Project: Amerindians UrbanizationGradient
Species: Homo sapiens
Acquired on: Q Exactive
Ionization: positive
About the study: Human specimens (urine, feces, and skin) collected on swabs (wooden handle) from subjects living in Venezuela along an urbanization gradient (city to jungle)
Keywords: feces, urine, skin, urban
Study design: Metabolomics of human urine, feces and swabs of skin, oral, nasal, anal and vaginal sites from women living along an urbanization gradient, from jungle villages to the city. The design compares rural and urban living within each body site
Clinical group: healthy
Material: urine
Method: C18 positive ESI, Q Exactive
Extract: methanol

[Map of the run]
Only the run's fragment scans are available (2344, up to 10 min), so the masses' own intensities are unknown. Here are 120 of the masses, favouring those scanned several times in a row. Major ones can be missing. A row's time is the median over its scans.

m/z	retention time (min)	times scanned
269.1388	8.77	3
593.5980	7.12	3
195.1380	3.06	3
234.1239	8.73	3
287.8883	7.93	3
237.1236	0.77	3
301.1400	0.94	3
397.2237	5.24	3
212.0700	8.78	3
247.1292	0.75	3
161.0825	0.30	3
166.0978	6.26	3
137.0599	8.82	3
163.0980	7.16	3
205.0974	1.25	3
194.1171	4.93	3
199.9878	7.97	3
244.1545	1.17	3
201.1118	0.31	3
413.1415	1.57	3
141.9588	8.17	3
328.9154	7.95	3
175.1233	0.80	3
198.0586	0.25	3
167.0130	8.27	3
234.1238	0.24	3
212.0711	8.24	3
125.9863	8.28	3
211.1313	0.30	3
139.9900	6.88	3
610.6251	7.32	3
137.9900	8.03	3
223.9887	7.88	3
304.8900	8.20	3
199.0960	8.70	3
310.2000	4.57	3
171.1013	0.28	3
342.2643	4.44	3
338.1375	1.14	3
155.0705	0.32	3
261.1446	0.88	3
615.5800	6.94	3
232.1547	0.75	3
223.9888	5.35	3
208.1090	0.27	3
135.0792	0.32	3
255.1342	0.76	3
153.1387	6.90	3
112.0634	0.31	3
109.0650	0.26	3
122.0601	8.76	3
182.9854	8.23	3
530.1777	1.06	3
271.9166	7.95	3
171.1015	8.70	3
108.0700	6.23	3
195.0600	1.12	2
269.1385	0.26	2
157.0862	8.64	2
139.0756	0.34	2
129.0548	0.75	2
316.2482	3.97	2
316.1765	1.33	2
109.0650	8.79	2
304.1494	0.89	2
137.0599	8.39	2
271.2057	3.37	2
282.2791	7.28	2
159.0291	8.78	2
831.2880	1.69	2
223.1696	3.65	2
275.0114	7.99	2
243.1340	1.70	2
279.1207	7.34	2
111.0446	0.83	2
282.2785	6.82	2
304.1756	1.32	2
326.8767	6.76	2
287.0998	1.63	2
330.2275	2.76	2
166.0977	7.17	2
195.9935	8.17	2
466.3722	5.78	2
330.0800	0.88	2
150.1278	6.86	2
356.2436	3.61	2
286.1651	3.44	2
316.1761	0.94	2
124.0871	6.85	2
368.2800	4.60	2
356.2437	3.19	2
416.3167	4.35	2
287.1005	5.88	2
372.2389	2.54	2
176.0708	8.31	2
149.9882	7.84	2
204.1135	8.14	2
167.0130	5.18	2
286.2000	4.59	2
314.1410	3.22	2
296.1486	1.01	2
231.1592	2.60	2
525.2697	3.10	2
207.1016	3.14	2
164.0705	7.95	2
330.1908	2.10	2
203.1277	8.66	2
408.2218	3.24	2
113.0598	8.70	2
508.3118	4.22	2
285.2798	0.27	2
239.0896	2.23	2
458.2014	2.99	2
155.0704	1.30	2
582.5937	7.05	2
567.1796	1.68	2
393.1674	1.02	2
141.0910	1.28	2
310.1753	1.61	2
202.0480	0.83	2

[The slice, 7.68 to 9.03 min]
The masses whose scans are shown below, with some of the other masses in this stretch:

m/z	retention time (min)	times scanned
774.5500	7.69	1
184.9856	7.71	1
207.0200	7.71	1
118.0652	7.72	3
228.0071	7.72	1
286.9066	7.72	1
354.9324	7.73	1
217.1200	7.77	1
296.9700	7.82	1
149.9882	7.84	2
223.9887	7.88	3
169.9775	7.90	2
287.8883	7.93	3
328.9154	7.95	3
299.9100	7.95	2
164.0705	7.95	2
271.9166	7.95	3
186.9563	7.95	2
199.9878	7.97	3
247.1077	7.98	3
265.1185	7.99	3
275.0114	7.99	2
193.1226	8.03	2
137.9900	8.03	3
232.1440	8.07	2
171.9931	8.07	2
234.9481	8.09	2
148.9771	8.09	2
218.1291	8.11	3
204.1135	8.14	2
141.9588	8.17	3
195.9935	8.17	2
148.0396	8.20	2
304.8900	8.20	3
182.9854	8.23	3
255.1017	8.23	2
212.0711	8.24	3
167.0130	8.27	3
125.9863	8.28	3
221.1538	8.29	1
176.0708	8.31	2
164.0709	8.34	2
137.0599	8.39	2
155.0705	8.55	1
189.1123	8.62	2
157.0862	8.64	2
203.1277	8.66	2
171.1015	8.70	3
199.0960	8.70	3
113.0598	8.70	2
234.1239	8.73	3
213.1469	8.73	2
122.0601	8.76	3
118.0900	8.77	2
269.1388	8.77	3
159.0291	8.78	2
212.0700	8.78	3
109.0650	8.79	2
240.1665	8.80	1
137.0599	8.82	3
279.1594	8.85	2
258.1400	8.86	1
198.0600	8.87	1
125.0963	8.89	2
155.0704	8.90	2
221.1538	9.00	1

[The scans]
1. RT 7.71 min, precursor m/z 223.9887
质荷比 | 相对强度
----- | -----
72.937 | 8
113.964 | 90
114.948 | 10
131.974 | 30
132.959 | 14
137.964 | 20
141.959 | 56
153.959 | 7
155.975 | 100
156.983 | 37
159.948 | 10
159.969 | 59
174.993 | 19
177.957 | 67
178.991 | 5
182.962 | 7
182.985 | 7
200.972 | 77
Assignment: Reads as inorganic or metal-containing ion.

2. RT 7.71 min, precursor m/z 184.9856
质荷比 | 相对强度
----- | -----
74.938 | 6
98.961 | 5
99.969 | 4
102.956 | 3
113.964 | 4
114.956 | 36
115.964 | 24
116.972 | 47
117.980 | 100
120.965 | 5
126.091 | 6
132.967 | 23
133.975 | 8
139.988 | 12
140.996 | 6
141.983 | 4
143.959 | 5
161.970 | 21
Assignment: Reads as inorganic or metal-containing ion.

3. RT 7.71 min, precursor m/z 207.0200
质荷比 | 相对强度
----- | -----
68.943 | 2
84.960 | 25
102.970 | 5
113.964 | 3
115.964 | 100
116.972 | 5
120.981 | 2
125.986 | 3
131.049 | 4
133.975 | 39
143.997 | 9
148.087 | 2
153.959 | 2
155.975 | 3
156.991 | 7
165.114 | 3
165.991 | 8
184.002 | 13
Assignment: Reads as inorganic or metal-containing ion.

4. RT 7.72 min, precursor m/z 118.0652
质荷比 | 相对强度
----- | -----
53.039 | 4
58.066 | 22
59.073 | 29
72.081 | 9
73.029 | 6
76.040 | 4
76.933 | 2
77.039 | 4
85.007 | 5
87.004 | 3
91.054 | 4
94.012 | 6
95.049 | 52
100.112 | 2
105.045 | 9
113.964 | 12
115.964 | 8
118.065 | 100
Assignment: Ion formula probably C8H8N+.

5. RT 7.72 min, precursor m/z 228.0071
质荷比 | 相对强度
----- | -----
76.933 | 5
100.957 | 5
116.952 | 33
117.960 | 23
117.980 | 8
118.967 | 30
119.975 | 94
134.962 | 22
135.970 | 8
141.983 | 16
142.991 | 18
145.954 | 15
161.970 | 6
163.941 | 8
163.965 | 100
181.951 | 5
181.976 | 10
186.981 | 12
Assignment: Reads as inorganic or metal-containing ion.

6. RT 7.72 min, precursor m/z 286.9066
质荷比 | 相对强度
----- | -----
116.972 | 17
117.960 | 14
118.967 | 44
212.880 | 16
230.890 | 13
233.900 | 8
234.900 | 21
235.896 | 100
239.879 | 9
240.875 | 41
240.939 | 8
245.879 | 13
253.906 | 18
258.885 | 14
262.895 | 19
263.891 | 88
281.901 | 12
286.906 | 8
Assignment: Reads as inorganic or metal-containing ion.

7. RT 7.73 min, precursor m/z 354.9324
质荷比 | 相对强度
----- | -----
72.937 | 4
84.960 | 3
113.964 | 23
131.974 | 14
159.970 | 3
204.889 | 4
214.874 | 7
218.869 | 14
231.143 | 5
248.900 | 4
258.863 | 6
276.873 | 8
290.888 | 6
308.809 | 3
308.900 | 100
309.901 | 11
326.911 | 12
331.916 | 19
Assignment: Reads as inorganic or metal-containing ion.

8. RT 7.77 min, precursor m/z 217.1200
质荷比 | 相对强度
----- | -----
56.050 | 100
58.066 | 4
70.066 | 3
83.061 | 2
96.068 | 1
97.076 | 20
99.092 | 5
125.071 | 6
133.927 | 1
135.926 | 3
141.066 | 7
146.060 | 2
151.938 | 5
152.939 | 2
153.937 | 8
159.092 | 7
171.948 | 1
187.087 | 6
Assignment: Ion formula probably C10H13N6+. Another ion of the same compound would help confirm this.
Peaks:
  56.050 C3H6N+
  97.076 C5H9N2+

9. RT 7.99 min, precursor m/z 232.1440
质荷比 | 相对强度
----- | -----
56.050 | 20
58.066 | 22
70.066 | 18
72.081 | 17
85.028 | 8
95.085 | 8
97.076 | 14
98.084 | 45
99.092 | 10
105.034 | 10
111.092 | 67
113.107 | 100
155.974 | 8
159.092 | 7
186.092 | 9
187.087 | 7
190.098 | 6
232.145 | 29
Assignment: C13H17N3O, [M+H]+: Aminopyrine or an isomer (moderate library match). Cc1c(N(C)C)c(=O)n(-c2ccccc2)n1C.
Peaks:
  56.050 C3H6N+
  58.066 C3H8N+
  70.066 C4H8N+
  72.081 C4H10N+
  97.076 C5H9N2+
  99.092 C5H11N2+
  111.092 C6H11N2+
  113.107 C6H13N2+
  159.092 C10H11N2+ (C3H7NO lost)
  187.087 C11H11N2O+ (C2H7N lost)
  232.145 precursor

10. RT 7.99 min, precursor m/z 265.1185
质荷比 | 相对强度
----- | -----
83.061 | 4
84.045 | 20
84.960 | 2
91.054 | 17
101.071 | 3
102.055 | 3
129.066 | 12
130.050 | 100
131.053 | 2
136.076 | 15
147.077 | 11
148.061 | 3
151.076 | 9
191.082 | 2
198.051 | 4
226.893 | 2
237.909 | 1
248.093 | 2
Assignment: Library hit: Phenylacetylglutamine; C13H16N2O4; [M+H]+; NC(=O)CCC(NC(=O)Cc1ccccc1)C(=O)O.
Peaks:
  83.061 C4H7N2+
  84.045 C4H6NO+
  91.054 C7H7+ benzyl/tropylium
  101.071 C4H9N2O+
  102.055 C4H8NO2+
  129.066 C5H9N2O2+
  130.050 C5H8NO3+ (*C(CCC(N)=O)C(=O)O)
  136.076 C8H10NO+ (*NC(=O)Cc1ccccc1)
  147.077 C5H11N2O3+ (*NC(CCC(N)=O)C(=O)O)
  248.093 C13H14NO4+ (NH3 lost)

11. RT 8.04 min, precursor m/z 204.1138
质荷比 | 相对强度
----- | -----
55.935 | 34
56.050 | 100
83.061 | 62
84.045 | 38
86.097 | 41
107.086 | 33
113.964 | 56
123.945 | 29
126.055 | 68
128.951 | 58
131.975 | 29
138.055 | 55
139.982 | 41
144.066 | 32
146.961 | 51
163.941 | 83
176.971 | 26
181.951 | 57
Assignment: [M+H]+ of C11H13N3O; best candidate, uncertain: 4-Aminoantipyrine, Cc1c(N)c(=O)n(-c2ccccc2)n1C. Some main peaks are unassigned, so the spectrum may be mixed.

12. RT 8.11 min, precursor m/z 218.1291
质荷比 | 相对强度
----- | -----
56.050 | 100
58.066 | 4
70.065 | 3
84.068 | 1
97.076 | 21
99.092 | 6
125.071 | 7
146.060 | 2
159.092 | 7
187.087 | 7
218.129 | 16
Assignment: Neutral formula C12H15N3O ([M+H]+); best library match Noramidopyrine, SMILES CNc1c(C)n(C)n(-c2ccccc2)c1=O.
Peaks:
  56.050 C3H6N+
  58.066 C3H8N+
  70.065 C4H8N+
  97.076 C5H9N2+
  159.092 C10H11N2+ (C2H5NO lost)
  218.129 precursor

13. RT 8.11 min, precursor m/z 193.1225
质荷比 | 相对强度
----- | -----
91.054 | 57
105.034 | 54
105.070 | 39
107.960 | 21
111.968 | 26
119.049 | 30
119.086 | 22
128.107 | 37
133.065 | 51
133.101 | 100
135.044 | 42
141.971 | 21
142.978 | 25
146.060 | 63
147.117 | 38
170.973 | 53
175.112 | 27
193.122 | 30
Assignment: Ion formula C12H17O2+; adduct and structure open.
Peaks:
  91.054 C7H7+
  105.034 C7H5O+ (C5H12O lost)
  105.070 C8H9+ (C4H8O2 lost)
  119.049 C8H7O+ (C4H10O lost)
  119.086 C9H11+ (C3H6O2 lost)
  133.065 C9H9O+ (C3H8O lost)
  133.101 C10H13+ (C2H4O2 lost)
  135.044 C8H7O2+ (C4H10 lost)
  147.117 C11H15+ (CH2O2 lost)
  175.112 C12H15O+ (H2O lost)
  193.122 precursor
Candidates, with the chance of each:
  Jasmonic acid, CCC=CCC1C(=O)CCC1CC(=O)O as [M+H-H2O]+: 0.27
  CC1(C)C2CC=C(C=CC(=O)O)C1C2 as [M+H]+: 0.08
  not listed: 0.65

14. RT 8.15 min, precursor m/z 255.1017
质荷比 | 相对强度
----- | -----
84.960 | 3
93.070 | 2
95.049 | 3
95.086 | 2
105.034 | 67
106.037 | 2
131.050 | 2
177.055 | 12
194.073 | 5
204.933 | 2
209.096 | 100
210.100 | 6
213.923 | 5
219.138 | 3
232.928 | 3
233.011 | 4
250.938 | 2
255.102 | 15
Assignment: C16H14O3, seen as [M+H]+. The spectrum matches Ketoprofen, CC(C(=O)O)c1cccc(C(=O)c2ccccc2)c1 (MSI level 2).
Peaks:
  105.034 C7H5O+ benzoyl
  131.050 C9H7O+
  177.055 C10H9O3+ (*C(=O)c1cccc(C(C)C(=O)O)c1)
  209.096 C15H13O+ (CH2O2 lost)
  255.102 precursor

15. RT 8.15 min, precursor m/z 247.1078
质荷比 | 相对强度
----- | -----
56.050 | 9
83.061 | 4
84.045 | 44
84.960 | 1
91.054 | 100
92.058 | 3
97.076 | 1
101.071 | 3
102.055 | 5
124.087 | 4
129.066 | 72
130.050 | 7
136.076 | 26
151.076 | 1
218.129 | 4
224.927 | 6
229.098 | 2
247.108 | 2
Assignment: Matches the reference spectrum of Antineoplaston A10. Formula C13H14N2O3, ion [M+H]+, structure O=C1CCC(NC(=O)Cc2ccccc2)C(=O)N1.
Peaks:
  56.050 C3H6N+
  83.061 C4H7N2+
  84.045 C4H6NO+
  91.054 C7H7+ benzyl/tropylium
  101.071 C4H9N2O+
  129.066 C5H9N2O2+ (*NC1CCC(=O)NC1=O)
  136.076 C8H10NO+ (*NC(=O)Cc1ccccc1)
  229.098 C13H13N2O2+ (H2O lost)
  247.108 precursor

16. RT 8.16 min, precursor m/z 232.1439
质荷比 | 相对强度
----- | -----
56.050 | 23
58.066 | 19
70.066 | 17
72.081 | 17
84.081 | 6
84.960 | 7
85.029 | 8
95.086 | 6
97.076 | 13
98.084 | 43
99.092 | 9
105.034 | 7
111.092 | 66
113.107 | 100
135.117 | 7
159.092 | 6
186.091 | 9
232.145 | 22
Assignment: C13H17N3O, [M+H]+: Aminopyrine or an isomer (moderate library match). Cc1c(N(C)C)c(=O)n(-c2ccccc2)n1C.
Peaks:
  56.050 C3H6N+
  58.066 C3H8N+
  70.066 C4H8N+
  72.081 C4H10N+
  84.081 C5H10N+
  97.076 C5H9N2+
  99.092 C5H11N2+
  111.092 C6H11N2+
  113.107 C6H13N2+
  159.092 C10H11N2+ (C3H7NO lost)
  232.145 precursor

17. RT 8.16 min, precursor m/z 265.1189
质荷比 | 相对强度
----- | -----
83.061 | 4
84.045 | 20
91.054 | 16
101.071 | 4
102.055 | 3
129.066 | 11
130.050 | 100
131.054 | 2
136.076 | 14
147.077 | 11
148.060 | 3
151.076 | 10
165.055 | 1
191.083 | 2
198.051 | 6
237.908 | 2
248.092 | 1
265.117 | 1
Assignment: Level 2: Phenylacetylglutamine | C13H16N2O4 | [M+H]+ | c1cccc(CC(=O)NC(CCC(N)=O)C(=O)O)c1.
Peaks:
  83.061 C4H7N2+
  84.045 C4H6NO+
  91.054 C7H7+ benzyl/tropylium
  101.071 C4H9N2O+
  102.055 C4H8NO2+
  129.066 C5H9N2O2+
  130.050 C5H8NO3+ (*C(CCC(N)=O)C(=O)O)
  136.076 C8H10NO+ (*NC(=O)Cc1ccccc1)
  147.077 C5H11N2O3+ (*NC(CCC(N)=O)C(=O)O)
  248.092 C13H14NO4+ (NH3 lost)
  265.117 precursor

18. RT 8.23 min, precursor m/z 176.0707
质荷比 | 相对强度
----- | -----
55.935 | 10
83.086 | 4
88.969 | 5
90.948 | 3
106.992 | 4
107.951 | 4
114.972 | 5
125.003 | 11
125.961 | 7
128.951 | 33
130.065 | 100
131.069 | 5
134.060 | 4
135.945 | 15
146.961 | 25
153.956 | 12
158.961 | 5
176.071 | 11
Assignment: Indole-3-acetic acid, O=C(O)Cc1c[nH]c2ccccc12; C10H9NO2, [M+H]+. No standard was run. Likely class: Indoles and derivatives.
Peaks:
  130.065 C9H8N+ indolylmethyl (quinolinium)
  176.071 precursor
Candidates for C10H9NO2 [M+H]+, with the chance of each:
  Indole-3-acetic acid, O=C(O)Cc1c[nH]c2ccccc12: 0.90
  not listed: 0.10

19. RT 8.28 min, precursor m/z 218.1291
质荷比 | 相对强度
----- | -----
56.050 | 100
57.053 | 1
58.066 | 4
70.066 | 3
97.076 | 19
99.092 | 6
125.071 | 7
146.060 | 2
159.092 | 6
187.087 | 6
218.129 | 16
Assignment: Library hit: Noramidopyrine; C12H15N3O; [M+H]+; CNc1c(C)n(C)n(-c2ccccc2)c1=O.
Peaks:
  56.050 C3H6N+
  58.066 C3H8N+
  70.066 C4H8N+
  97.076 C5H9N2+
  159.092 C10H11N2+ (C2H5NO lost)
  218.129 precursor

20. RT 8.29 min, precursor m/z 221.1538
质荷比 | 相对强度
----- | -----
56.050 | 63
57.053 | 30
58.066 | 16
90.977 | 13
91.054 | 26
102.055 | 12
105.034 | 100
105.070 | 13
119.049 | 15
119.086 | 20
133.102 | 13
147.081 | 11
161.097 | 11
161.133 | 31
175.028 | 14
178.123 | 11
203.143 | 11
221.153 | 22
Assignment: Ion formula C14H21O2+; adduct and structure open.
Peaks:
  91.054 C7H7+
  105.034 C7H5O+
  105.070 C8H9+
  119.049 C8H7O+
  119.086 C9H11+
  133.102 C10H13+ (C4H8O2 lost)
  147.081 C10H11O+ (C4H10O lost)
  161.097 C11H13O+ (C3H8O lost)
  161.133 C12H17+ (C2H4O2 lost)
  203.143 C14H19O+ (H2O lost)
  221.153 precursor

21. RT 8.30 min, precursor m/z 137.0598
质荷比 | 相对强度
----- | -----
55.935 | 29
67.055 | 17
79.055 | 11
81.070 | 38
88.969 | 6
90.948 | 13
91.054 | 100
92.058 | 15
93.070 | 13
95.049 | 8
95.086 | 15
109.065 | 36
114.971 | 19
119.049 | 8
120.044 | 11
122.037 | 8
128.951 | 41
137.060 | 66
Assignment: Ion formula C8H9O2+; adduct and structure open. Possibly formed in the source.
Peaks:
  67.055 C5H7+ (C3H2O2 lost)
  79.055 C6H7+ (C2H2O2 lost)
  81.070 C6H9+ (C2O2 lost)
  91.054 C7H7+ (CH2O2 lost)
  93.070 C7H9+ (CO2 lost)
  95.049 C6H7O+ (C2H2O lost)
  109.065 C7H9O+ (CO lost)
  119.049 C8H7O+ (H2O lost)
  137.060 precursor

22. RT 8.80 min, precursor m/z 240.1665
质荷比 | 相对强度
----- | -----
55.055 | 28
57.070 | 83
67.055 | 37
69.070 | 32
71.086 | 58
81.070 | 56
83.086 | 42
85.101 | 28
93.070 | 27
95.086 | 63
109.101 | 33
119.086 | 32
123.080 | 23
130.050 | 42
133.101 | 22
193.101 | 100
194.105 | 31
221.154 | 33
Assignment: Low-mass fragments fit 85.101 C6H13+, 83.086 C6H11+.

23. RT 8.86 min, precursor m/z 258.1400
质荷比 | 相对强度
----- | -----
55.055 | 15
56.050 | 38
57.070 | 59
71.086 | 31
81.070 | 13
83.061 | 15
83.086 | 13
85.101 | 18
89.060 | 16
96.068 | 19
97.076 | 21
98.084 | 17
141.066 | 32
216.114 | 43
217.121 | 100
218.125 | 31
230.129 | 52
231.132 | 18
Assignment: Low-mass fragments fit 97.076 C5H9N2+, 83.061 C4H7N2+, 57.070 C4H9+, 56.050 C3H6N+, 55.055 C4H7+.

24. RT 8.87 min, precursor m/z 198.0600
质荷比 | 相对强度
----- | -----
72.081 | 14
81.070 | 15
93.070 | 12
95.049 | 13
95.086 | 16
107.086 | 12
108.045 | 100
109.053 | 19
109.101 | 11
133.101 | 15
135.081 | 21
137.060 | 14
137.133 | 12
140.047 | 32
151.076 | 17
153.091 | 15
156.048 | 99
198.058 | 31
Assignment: Ion formula probably C9H12NO2S+.
Peaks:
  81.070 C6H9+
  93.070 C7H9+
  95.049 C6H7O+
  95.086 C7H11+
  107.086 C8H11+ (CHNO2S lost)
  108.045 C6H6NO+ (C3H6OS lost)
  109.053 C6H7NO+•
  135.081 C9H11O+ (HNOS lost)
  137.060 C8H9O2+ (CH3NS lost)
  151.076 C9H11O2+ (HNS lost)
  156.048 C7H10NOS+ (C2H2O lost)
  198.058 precursor

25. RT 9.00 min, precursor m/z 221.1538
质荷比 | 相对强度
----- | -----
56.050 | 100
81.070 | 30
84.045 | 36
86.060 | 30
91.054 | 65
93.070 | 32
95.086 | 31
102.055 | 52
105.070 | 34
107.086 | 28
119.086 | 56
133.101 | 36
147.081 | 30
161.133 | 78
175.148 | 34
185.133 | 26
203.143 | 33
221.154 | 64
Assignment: Ion formula C14H21O2+; adduct and structure open.
Peaks:
  81.070 C6H9+
  91.054 C7H7+
  93.070 C7H9+
  95.086 C7H11+
  105.070 C8H9+
  107.086 C8H11+
  119.086 C9H11+
  133.101 C10H13+ (C4H8O2 lost)
  147.081 C10H11O+ (C4H10O lost)
  161.133 C12H17+ (C2H4O2 lost)
  175.148 C13H19+ (CH2O2 lost)
  185.133 C14H17+ (2 H2O lost)
  203.143 C14H19O+ (H2O lost)
  221.154 precursor

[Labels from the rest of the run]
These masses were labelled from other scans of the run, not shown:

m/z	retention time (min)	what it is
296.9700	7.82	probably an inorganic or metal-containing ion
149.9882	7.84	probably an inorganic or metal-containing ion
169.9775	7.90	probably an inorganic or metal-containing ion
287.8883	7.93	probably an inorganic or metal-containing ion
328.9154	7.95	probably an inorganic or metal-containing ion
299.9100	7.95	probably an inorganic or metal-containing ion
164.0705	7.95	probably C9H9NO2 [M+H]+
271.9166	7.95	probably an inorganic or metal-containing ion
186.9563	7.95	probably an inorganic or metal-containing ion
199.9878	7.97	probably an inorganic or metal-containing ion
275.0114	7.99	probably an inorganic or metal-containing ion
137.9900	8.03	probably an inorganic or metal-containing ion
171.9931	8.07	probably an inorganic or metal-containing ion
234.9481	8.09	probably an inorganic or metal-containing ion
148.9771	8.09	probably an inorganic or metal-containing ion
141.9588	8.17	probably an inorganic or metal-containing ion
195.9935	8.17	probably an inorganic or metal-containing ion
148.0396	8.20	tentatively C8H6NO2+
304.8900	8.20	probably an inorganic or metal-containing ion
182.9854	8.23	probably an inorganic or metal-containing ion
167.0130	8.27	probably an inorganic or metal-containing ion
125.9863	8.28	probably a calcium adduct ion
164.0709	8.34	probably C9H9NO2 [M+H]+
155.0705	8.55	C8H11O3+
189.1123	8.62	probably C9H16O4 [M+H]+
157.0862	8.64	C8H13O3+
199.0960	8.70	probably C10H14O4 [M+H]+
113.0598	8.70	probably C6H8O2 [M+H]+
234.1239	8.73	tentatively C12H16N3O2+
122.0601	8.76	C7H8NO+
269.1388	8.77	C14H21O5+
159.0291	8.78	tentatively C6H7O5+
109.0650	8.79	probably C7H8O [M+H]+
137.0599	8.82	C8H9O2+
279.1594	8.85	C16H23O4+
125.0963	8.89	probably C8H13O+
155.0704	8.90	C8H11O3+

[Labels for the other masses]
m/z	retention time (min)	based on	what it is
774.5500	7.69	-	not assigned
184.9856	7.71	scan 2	probably an inorganic or metal-containing ion
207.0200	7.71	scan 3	probably an inorganic or metal-containing ion
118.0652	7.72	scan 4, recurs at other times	tentatively C8H8N+ (perhaps background, or a peak's tail)
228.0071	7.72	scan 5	probably an inorganic or metal-containing ion
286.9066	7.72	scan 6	probably an inorganic or metal-containing ion
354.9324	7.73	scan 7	probably an inorganic or metal-containing ion
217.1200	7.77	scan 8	tentatively C10H13N6+
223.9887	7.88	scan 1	probably an inorganic or metal-containing ion
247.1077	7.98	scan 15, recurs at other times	putatively Antineoplaston A10, C13H14N2O3 [M+H]+ (perhaps background, or a peak's tail)
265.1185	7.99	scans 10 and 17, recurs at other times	putatively Phenylacetylglutamine, C13H16N2O4 [M+H]+ (perhaps background, or a peak's tail)
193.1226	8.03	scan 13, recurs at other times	C12H17O2+ (perhaps background, or a peak's tail)
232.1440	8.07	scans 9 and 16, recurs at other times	tentatively Aminopyrine or an isomer, C13H17N3O [M+H]+ (perhaps background, or a peak's tail)
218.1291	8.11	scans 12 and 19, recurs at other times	putatively Noramidopyrine, C12H15N3O [M+H]+ (perhaps background, or a peak's tail)
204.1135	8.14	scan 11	tentatively 4-Aminoantipyrine, C11H13N3O [M+H]+ (the spectrum may be mixed)
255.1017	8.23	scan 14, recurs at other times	putatively Ketoprofen, C16H14O3 [M+H]+ (perhaps background, or a peak's tail)
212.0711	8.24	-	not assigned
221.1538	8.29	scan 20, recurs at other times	C14H21O2+ (perhaps background, or a peak's tail)
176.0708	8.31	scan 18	Indole-3-acetic acid, C10H9NO2 [M+H]+
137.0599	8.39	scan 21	C8H9O2+
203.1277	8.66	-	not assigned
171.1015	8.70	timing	probably [M+H-H2O]+ of the molecule that gives 189.1123 (C9H16O4)
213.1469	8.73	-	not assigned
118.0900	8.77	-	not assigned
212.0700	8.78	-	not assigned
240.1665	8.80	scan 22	not assigned
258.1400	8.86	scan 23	not assigned
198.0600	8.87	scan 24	tentatively C9H12NO2S+
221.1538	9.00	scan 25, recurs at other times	C14H21O2+ (perhaps background, or a peak's tail)

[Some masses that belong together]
- At 8.62 min, 2 masses probably come from one molecule, C9H16O4: 189.1123 [M+H]+ and 171.1015 [M+H-H2O]+.